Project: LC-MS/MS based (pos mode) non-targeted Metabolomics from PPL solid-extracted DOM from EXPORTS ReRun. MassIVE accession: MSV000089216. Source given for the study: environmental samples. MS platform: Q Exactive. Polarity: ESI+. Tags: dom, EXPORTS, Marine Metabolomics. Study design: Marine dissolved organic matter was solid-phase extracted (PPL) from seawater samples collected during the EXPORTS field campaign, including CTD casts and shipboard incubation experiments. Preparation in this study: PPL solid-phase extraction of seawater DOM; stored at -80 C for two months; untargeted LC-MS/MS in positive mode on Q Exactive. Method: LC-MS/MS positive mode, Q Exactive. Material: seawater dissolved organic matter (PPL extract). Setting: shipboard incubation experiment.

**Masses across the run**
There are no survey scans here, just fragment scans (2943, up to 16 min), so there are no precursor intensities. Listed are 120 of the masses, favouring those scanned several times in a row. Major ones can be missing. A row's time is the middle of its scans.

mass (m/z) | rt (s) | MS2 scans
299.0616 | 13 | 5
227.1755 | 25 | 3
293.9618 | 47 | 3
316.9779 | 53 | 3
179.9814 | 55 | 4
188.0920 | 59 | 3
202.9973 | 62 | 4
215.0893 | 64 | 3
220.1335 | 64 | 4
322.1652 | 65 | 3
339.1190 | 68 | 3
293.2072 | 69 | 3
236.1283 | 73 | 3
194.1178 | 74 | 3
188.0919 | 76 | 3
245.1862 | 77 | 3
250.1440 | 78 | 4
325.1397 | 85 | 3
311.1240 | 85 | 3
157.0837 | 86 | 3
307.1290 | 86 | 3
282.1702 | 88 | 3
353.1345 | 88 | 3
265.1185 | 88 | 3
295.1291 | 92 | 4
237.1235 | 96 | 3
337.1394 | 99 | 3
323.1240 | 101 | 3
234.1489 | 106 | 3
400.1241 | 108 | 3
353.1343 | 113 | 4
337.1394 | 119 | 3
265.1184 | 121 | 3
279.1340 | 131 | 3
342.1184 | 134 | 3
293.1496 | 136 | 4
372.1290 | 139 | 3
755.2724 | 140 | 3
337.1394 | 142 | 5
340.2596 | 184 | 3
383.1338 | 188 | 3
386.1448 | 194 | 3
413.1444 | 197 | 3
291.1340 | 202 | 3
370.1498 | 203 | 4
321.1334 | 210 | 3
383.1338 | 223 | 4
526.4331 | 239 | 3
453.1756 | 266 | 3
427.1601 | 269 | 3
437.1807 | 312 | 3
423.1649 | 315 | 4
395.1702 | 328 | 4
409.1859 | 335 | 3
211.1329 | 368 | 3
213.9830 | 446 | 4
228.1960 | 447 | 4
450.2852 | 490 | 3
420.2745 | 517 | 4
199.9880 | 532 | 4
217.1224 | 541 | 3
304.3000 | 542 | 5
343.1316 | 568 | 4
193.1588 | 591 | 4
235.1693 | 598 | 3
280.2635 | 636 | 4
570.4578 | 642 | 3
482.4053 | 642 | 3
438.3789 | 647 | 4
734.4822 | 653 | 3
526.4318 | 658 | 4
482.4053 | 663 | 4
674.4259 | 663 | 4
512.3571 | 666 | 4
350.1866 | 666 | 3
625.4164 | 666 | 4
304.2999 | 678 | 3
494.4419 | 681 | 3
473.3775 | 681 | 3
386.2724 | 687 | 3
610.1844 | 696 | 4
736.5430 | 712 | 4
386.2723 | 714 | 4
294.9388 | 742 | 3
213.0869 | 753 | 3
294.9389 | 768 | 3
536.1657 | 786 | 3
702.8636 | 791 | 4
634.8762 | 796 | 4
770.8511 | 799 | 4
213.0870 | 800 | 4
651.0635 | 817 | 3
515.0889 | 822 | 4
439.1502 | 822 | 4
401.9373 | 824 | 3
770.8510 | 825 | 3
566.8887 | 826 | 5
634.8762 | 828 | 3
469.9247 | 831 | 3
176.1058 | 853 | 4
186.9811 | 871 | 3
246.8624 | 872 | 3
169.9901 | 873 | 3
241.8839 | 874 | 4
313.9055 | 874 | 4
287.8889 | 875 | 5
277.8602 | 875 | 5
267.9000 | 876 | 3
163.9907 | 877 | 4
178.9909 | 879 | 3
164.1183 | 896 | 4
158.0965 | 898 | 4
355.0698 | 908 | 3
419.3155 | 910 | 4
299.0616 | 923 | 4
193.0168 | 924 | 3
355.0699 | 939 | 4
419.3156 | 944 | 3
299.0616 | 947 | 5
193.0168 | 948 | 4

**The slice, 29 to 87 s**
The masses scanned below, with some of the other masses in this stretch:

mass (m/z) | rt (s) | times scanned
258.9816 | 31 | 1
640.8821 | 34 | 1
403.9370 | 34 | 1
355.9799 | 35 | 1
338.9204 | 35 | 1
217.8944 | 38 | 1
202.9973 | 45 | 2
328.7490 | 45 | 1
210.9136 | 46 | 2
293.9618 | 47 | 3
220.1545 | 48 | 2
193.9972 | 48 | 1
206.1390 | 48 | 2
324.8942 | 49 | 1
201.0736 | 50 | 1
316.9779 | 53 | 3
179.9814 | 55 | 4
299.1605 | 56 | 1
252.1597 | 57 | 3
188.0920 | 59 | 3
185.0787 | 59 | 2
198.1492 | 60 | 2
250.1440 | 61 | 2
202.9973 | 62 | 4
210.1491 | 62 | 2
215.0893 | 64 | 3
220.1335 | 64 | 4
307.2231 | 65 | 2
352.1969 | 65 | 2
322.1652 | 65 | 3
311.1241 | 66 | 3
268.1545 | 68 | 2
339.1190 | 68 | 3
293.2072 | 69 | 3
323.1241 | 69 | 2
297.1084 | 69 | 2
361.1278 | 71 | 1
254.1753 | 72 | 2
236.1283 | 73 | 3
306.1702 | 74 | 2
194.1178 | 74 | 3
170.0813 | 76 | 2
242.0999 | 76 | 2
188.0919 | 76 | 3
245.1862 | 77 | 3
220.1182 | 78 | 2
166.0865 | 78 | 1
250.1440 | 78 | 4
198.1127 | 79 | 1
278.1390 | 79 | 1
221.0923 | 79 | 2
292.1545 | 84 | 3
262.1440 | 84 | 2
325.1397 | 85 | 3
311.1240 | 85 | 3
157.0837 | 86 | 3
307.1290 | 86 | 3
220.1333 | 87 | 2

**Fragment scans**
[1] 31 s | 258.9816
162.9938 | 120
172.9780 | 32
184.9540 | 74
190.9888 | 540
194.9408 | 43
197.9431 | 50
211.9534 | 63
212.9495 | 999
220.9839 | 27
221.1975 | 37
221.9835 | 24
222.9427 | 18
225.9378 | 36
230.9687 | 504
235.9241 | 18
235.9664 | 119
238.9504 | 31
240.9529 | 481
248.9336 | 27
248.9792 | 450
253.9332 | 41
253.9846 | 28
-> Likely inorganic or metal-containing ion. Estimated probability 0.80.

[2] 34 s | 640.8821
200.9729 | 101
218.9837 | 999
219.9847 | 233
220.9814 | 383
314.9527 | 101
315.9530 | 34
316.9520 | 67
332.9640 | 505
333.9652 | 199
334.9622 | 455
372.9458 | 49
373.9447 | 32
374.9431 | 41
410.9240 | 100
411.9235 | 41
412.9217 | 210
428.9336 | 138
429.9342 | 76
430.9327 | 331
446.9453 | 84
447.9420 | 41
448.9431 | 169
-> Likely inorganic or metal-containing ion. Estimated probability 0.80.

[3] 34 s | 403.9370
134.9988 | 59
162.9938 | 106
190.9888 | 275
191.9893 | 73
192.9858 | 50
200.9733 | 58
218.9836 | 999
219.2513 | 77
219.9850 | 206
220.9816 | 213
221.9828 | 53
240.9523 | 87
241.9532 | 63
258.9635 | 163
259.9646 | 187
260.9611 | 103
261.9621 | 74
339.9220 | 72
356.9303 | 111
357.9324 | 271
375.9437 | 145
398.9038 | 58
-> Likely inorganic or metal-containing ion. Estimated probability 0.80.

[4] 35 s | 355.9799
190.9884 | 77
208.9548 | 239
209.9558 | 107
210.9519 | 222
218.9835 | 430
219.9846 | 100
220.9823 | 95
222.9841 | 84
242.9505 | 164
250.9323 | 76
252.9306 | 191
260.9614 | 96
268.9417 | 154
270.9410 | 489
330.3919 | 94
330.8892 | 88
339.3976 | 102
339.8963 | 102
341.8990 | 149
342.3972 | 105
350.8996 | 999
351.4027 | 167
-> Likely inorganic or metal-containing ion. Estimated probability 0.80.

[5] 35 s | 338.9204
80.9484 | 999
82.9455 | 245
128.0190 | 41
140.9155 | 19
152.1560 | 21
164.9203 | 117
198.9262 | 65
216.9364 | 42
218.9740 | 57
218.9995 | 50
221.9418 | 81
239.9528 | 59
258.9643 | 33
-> Likely inorganic or metal-containing ion. Estimated probability 0.80.

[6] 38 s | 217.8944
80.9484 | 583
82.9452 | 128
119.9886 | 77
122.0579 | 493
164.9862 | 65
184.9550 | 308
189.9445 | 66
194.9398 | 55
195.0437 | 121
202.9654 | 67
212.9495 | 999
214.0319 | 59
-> Likely inorganic or metal-containing ion. Estimated probability 0.80.

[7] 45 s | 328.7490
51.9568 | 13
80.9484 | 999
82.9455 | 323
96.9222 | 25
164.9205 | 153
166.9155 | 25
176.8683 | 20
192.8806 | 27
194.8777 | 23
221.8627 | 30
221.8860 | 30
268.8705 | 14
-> Likely inorganic or metal-containing ion. Estimated probability 0.80.

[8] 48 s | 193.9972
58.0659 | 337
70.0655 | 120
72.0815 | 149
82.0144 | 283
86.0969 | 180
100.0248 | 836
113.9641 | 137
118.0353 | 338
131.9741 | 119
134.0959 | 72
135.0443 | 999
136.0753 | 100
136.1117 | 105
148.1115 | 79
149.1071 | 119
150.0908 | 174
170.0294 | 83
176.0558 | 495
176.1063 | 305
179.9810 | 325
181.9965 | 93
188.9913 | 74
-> No confident match or formula.

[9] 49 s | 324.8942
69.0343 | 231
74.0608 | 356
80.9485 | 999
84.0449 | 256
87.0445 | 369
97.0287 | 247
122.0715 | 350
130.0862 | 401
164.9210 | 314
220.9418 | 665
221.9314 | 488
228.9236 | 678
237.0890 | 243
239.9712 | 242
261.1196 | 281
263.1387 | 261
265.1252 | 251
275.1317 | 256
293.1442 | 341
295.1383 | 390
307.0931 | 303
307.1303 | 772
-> Fragments with one fitting formula: 122.0715 C6H8N3+, 97.0287 C5H5O2+, 87.0445 C4H7O2+, 84.0449 C4H6NO+.

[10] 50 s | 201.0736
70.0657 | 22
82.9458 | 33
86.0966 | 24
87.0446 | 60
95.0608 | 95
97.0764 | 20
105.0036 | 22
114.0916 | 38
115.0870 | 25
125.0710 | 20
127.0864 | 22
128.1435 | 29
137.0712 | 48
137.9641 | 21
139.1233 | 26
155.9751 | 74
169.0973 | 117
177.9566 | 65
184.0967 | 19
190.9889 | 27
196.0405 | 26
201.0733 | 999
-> Likely inorganic or metal-containing ion. This scan alone may not settle the call. Estimated probability 0.78.

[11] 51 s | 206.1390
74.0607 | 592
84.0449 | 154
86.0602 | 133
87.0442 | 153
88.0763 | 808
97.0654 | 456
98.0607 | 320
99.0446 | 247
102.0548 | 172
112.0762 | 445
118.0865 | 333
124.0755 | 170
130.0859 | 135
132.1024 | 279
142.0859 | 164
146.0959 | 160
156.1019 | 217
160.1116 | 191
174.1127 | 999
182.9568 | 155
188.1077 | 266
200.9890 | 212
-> C9H20NO4+; most likely C9H19NO4 as [M+H]+. No structure assigned. Estimated probability 0.85.
Peak formulas, by exact mass: 74.0607 = C3H8NO+; 84.0449 = C4H6NO+; 86.0602 = C4H8NO+; 87.0442 = C4H7O2+; 88.0763 = C4H10NO+; 97.0654 = C6H9O+; 98.0607 = C5H8NO+; 99.0446 = C5H7O2+; 102.0548 = C4H8NO2+; 112.0762 = C6H10NO+; 118.0865 = C5H12NO2+ loss of C4H8O2; 124.0755 = C7H10NO+; 130.0859 = C6H12NO2+ loss of C3H8O2; 132.1024 = C6H14NO2+ loss of C3H6O2; 142.0859 = C7H12NO2+; 156.1019 = C8H14NO2+; 174.1127 = C8H16NO3+ loss of CH4O

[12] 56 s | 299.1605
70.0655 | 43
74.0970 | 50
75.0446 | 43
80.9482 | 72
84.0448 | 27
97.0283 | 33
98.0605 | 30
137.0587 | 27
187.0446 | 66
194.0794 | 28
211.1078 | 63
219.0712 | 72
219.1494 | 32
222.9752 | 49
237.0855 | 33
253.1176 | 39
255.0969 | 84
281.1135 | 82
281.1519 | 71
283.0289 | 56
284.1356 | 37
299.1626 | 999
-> Mass differences fit H2O to 281.1519. Fragments with one fitting formula: 98.0605 C5H8NO+, 97.0283 C5H5O2+, 84.0448 C4H6NO+, 75.0446 C3H7O2+, 74.0970 C4H12N+, 70.0655 C4H8N+.

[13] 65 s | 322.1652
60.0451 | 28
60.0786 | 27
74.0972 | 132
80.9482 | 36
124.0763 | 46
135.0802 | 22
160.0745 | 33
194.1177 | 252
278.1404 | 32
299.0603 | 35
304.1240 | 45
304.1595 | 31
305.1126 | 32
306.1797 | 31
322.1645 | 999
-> Best ion formula, uncertain: C17H24NO5+. This scan alone may not settle the call. Estimated probability 0.79.
Peak formulas, by exact mass: 60.0451 = C2H6NO+; 74.0972 = C4H12N+; 124.0763 = C7H10NO+; 135.0802 = C9H11O+; 194.1177 = C11H16NO2+; 278.1404 = C15H20NO4+ loss of C2H4O; 322.1645 = C17H24NO5+ precursor

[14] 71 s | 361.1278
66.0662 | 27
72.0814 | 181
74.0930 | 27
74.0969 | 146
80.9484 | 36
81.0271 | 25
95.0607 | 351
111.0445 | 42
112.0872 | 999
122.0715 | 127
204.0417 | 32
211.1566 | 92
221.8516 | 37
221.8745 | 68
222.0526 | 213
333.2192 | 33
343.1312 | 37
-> Fragments with one fitting formula: 122.0715 C6H8N3+, 112.0872 C5H10N3+, 95.0607 C5H7N2+, 74.0969 C4H12N+, 72.0814 C4H10N+.

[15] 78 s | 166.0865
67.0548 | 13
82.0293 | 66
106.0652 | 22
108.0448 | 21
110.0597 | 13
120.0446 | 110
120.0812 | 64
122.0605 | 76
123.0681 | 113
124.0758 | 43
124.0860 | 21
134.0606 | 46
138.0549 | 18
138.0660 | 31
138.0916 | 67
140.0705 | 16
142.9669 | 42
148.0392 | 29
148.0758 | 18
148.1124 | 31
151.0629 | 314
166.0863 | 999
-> Composition C9H12NO2+; not identified further. Estimated probability 1.00.
Peak formulas, by exact mass: 67.0548 = C5H7+ loss of C4H5NO2; 82.0293 = C4H4NO+ loss of C5H8O; 106.0652 = C7H8N+ loss of C2H4O2; 108.0448 = C6H6NO+ loss of C3H6O; 110.0597 = C6H8NO+ loss of C3H4O; 120.0446 = C7H6NO+ loss of C2H6O; 120.0812 = C8H10N+ loss of CH2O2; 122.0605 = C7H8NO+ loss of C2H4O; 123.0681 = C7H9NO+•; 124.0758 = C7H10NO+ loss of C2H2O; 134.0606 = C8H8NO+ loss of CH4O; 138.0549 = C7H8NO2+ loss of C2H4; 138.0916 = C8H12NO+ loss of CO; 140.0705 = C7H10NO2+ loss of C2H2; 148.0758 = C9H10NO+ loss of H2O; 151.0629 = C8H9NO2+•; 166.0863 = C9H12NO2+ precursor

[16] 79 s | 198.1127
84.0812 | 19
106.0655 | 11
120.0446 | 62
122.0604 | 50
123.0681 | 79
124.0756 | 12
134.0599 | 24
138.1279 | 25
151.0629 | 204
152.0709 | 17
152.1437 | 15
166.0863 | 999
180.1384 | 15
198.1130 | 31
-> C10H16NO3+; most likely C10H15NO3 as [M+H]+. No structure assigned. Estimated probability 0.98.
Peak formulas, by exact mass: 120.0446 = C7H6NO+; 122.0604 = C7H8NO+ loss of C3H8O2; 151.0629 = C8H9NO2+•; 166.0863 = C9H12NO2+ loss of CH4O; 198.1130 = C10H16NO3+ precursor

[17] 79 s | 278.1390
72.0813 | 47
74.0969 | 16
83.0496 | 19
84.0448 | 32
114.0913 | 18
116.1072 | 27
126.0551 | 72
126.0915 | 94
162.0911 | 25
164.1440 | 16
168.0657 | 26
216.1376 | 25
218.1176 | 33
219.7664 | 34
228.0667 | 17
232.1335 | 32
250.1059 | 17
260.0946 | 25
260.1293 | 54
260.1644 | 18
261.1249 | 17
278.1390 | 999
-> Composition C15H20NO4+; not identified further. Estimated probability 0.99.
Peak formulas, by exact mass: 72.0813 = C4H10N+; 74.0969 = C4H12N+; 83.0496 = C5H7O+; 84.0448 = C4H6NO+; 114.0913 = C6H12NO+; 116.1072 = C6H14NO+; 126.0551 = C6H8NO2+; 126.0915 = C7H12NO+; 162.0911 = C10H12NO+; 164.1440 = C11H18N+; 168.0657 = C8H10NO3+; 218.1176 = C13H16NO2+ loss of C2H4O2; 232.1335 = C14H18NO2+ loss of CH2O2; 260.1293 = C15H18NO3+ loss of H2O; 278.1390 = C15H20NO4+ precursor

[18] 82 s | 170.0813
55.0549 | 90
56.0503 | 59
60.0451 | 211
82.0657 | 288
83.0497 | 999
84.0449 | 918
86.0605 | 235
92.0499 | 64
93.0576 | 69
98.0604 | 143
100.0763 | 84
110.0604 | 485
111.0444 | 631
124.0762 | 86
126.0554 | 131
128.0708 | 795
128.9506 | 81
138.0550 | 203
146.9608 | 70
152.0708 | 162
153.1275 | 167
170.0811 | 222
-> Composition C8H12NO3+; not identified further. May be an in-source fragment. Estimated probability 1.00.
Peak formulas, by exact mass: 55.0549 = C4H7+; 56.0503 = C3H6N+; 60.0451 = C2H6NO+; 82.0657 = C5H8N+ loss of C3H4O3; 83.0497 = C5H7O+ loss of C3H5NO2; 84.0449 = C4H6NO+ loss of C4H6O2; 86.0605 = C4H8NO+ loss of C4H4O2; 92.0499 = C6H6N+ loss of C2H6O3; 98.0604 = C5H8NO+ loss of C3H4O2; 100.0763 = C5H10NO+ loss of C3H2O2; 110.0604 = C6H8NO+ loss of C2H4O2; 111.0444 = C6H7O2+ loss of C2H5NO; 124.0762 = C7H10NO+ loss of CH2O2; 126.0554 = C6H8NO2+ loss of C2H4O; 128.0708 = C6H10NO2+ loss of C2H2O; 138.0550 = C7H8NO2+ loss of CH4O; 152.0708 = C8H10NO2+ loss of H2O; 170.0811 = C8H12NO3+ precursor

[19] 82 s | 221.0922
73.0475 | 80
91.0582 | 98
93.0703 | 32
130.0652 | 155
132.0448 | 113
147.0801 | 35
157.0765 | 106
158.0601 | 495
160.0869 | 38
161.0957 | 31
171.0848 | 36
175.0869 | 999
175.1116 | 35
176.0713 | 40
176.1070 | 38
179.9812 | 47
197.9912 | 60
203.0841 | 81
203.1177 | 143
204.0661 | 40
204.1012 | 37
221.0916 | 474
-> C11H13N2O3+; most likely C11H12N2O3 as [M+H]+. No structure assigned. Estimated probability 0.92.
Peak formulas, by exact mass: 130.0652 = C9H8N+ loss of C2H5NO3; 132.0448 = C8H6NO+ loss of C3H7NO2; 157.0765 = C10H9N2+ loss of CH2O2 + H2O; 158.0601 = C10H8NO+ loss of CH5NO2; 175.0869 = C10H11N2O+ loss of CH2O2; 176.0713 = C10H10NO2+ loss of CH3NO; 221.0916 = C11H13N2O3+ precursor
Chance of each structure for C11H12N2O3 [M+H]+: Oxindolylalanine, NC(CC1C(=O)Nc2ccccc21)C(=O)O: 36%; O=C(O)C1CC2c3ccccc3NOC2N1: 4%; 2-(3-amino-2-oxo-3,4-dihydro-1H-quinolin-4-yl)acetic acid, NC1C(=O)Nc2ccccc2C1CC(=O)O: 4%; O=C(O)C1CC2(O)c3ccccc3NC2N1: 3%; none of these: 53%

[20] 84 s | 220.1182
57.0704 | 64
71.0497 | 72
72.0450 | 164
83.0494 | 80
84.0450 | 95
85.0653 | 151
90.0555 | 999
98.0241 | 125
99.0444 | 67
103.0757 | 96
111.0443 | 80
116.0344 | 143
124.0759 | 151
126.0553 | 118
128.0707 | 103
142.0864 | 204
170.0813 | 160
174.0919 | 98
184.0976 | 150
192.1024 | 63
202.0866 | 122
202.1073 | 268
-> Formula C9H17NO5, ion [M+H]+. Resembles pantothenic acid (CC(C)(CO)C(O)C(=O)NCCC(=O)O) but not peak for peak; possibly an isomer.
Peak formulas, by exact mass: 57.0704 = C4H9+; 72.0450 = C3H6NO+; 83.0494 = C5H7O+; 85.0653 = C5H9O+; 90.0555 = C3H8NO2+; 98.0241 = C4H4NO2+; 103.0757 = C5H11O2+; 116.0344 = C4H6NO3+; 124.0759 = C7H10NO+; 142.0864 = C7H12NO2+ loss of C2H6O3; 184.0976 = C9H14NO3+ loss of 2 H2O; 202.1073 = C9H16NO4+ loss of H2O

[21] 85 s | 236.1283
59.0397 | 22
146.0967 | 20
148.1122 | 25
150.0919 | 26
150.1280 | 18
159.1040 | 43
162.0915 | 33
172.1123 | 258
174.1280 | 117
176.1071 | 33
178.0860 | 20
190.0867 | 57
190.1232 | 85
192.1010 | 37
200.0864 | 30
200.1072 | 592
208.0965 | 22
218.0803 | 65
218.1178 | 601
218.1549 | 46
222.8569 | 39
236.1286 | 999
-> Composition C13H18NO3+; not identified further. Estimated probability 1.00.
Peak formulas, by exact mass: 148.1122 = C10H14N+ loss of C3H4O3; 150.0919 = C9H12NO+ loss of C4H6O2; 162.0915 = C10H12NO+ loss of C3H6O2; 172.1123 = C12H14N+ loss of CH2O2 + H2O; 174.1280 = C12H16N+ loss of CH2O3; 176.1071 = C11H14NO+ loss of C2H4O2; 190.0867 = C11H12NO2+ loss of C2H6O; 190.1232 = C12H16NO+ loss of CH2O2; 200.1072 = C13H14NO+ loss of 2 H2O; 218.1178 = C13H16NO2+ loss of H2O; 236.1286 = C13H18NO3+ precursor

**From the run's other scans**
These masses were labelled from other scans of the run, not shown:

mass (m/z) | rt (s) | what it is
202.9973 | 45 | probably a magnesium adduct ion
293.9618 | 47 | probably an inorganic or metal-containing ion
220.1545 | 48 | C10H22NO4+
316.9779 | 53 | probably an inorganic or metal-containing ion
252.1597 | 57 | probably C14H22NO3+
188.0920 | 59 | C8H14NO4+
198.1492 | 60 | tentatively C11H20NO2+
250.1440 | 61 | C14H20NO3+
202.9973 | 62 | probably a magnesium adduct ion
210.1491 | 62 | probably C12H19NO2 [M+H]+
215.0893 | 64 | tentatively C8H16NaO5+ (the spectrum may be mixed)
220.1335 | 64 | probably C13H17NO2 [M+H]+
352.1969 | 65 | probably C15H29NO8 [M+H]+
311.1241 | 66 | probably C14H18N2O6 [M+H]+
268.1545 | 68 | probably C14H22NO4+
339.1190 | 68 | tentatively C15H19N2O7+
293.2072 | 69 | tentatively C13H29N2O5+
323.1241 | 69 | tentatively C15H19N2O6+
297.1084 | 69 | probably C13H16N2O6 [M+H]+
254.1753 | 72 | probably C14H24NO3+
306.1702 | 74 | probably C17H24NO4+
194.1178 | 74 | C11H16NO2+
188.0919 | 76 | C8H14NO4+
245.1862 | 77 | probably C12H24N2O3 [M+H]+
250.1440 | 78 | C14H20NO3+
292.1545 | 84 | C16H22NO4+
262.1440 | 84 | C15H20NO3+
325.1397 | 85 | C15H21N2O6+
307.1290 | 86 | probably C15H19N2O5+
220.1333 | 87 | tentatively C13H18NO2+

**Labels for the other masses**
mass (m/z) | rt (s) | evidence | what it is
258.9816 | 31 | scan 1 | probably an inorganic or metal-containing ion
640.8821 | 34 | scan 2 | probably an inorganic or metal-containing ion
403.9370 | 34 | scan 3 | probably an inorganic or metal-containing ion
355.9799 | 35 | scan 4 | probably an inorganic or metal-containing ion
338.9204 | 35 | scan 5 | probably an inorganic or metal-containing ion
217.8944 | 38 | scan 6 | probably an inorganic or metal-containing ion
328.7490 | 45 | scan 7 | probably an inorganic or metal-containing ion
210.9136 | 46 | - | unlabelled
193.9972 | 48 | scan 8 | unlabelled
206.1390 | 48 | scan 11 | probably C9H19NO4 [M+H]+
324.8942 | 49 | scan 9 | unlabelled
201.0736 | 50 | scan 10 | probably an inorganic or metal-containing ion
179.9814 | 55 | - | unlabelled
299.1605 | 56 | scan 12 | unlabelled
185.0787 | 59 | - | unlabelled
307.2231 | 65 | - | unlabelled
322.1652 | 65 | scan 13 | tentatively C17H24NO5+
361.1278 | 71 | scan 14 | unlabelled
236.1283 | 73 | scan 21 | C13H18NO3+
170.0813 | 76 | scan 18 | C8H12NO3+
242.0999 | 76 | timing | probably [M+Na]+ of the molecule that gives 220.1182 (tentatively pantothenic acid or an isomer)
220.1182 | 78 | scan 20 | tentatively pantothenic acid or an isomer, C9H17NO5 [M+H]+
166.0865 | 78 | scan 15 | C9H12NO2+
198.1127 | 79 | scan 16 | probably C10H15NO3 [M+H]+
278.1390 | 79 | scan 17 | C15H20NO4+
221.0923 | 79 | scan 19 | probably C11H12N2O3 [M+H]+
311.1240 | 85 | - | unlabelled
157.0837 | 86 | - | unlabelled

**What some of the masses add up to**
- At 78 s, 2 masses probably come from one molecule, tentatively pantothenic acid or an isomer (C9H17NO5): 220.1182 [M+H]+ and 242.0999 [M+Na]+.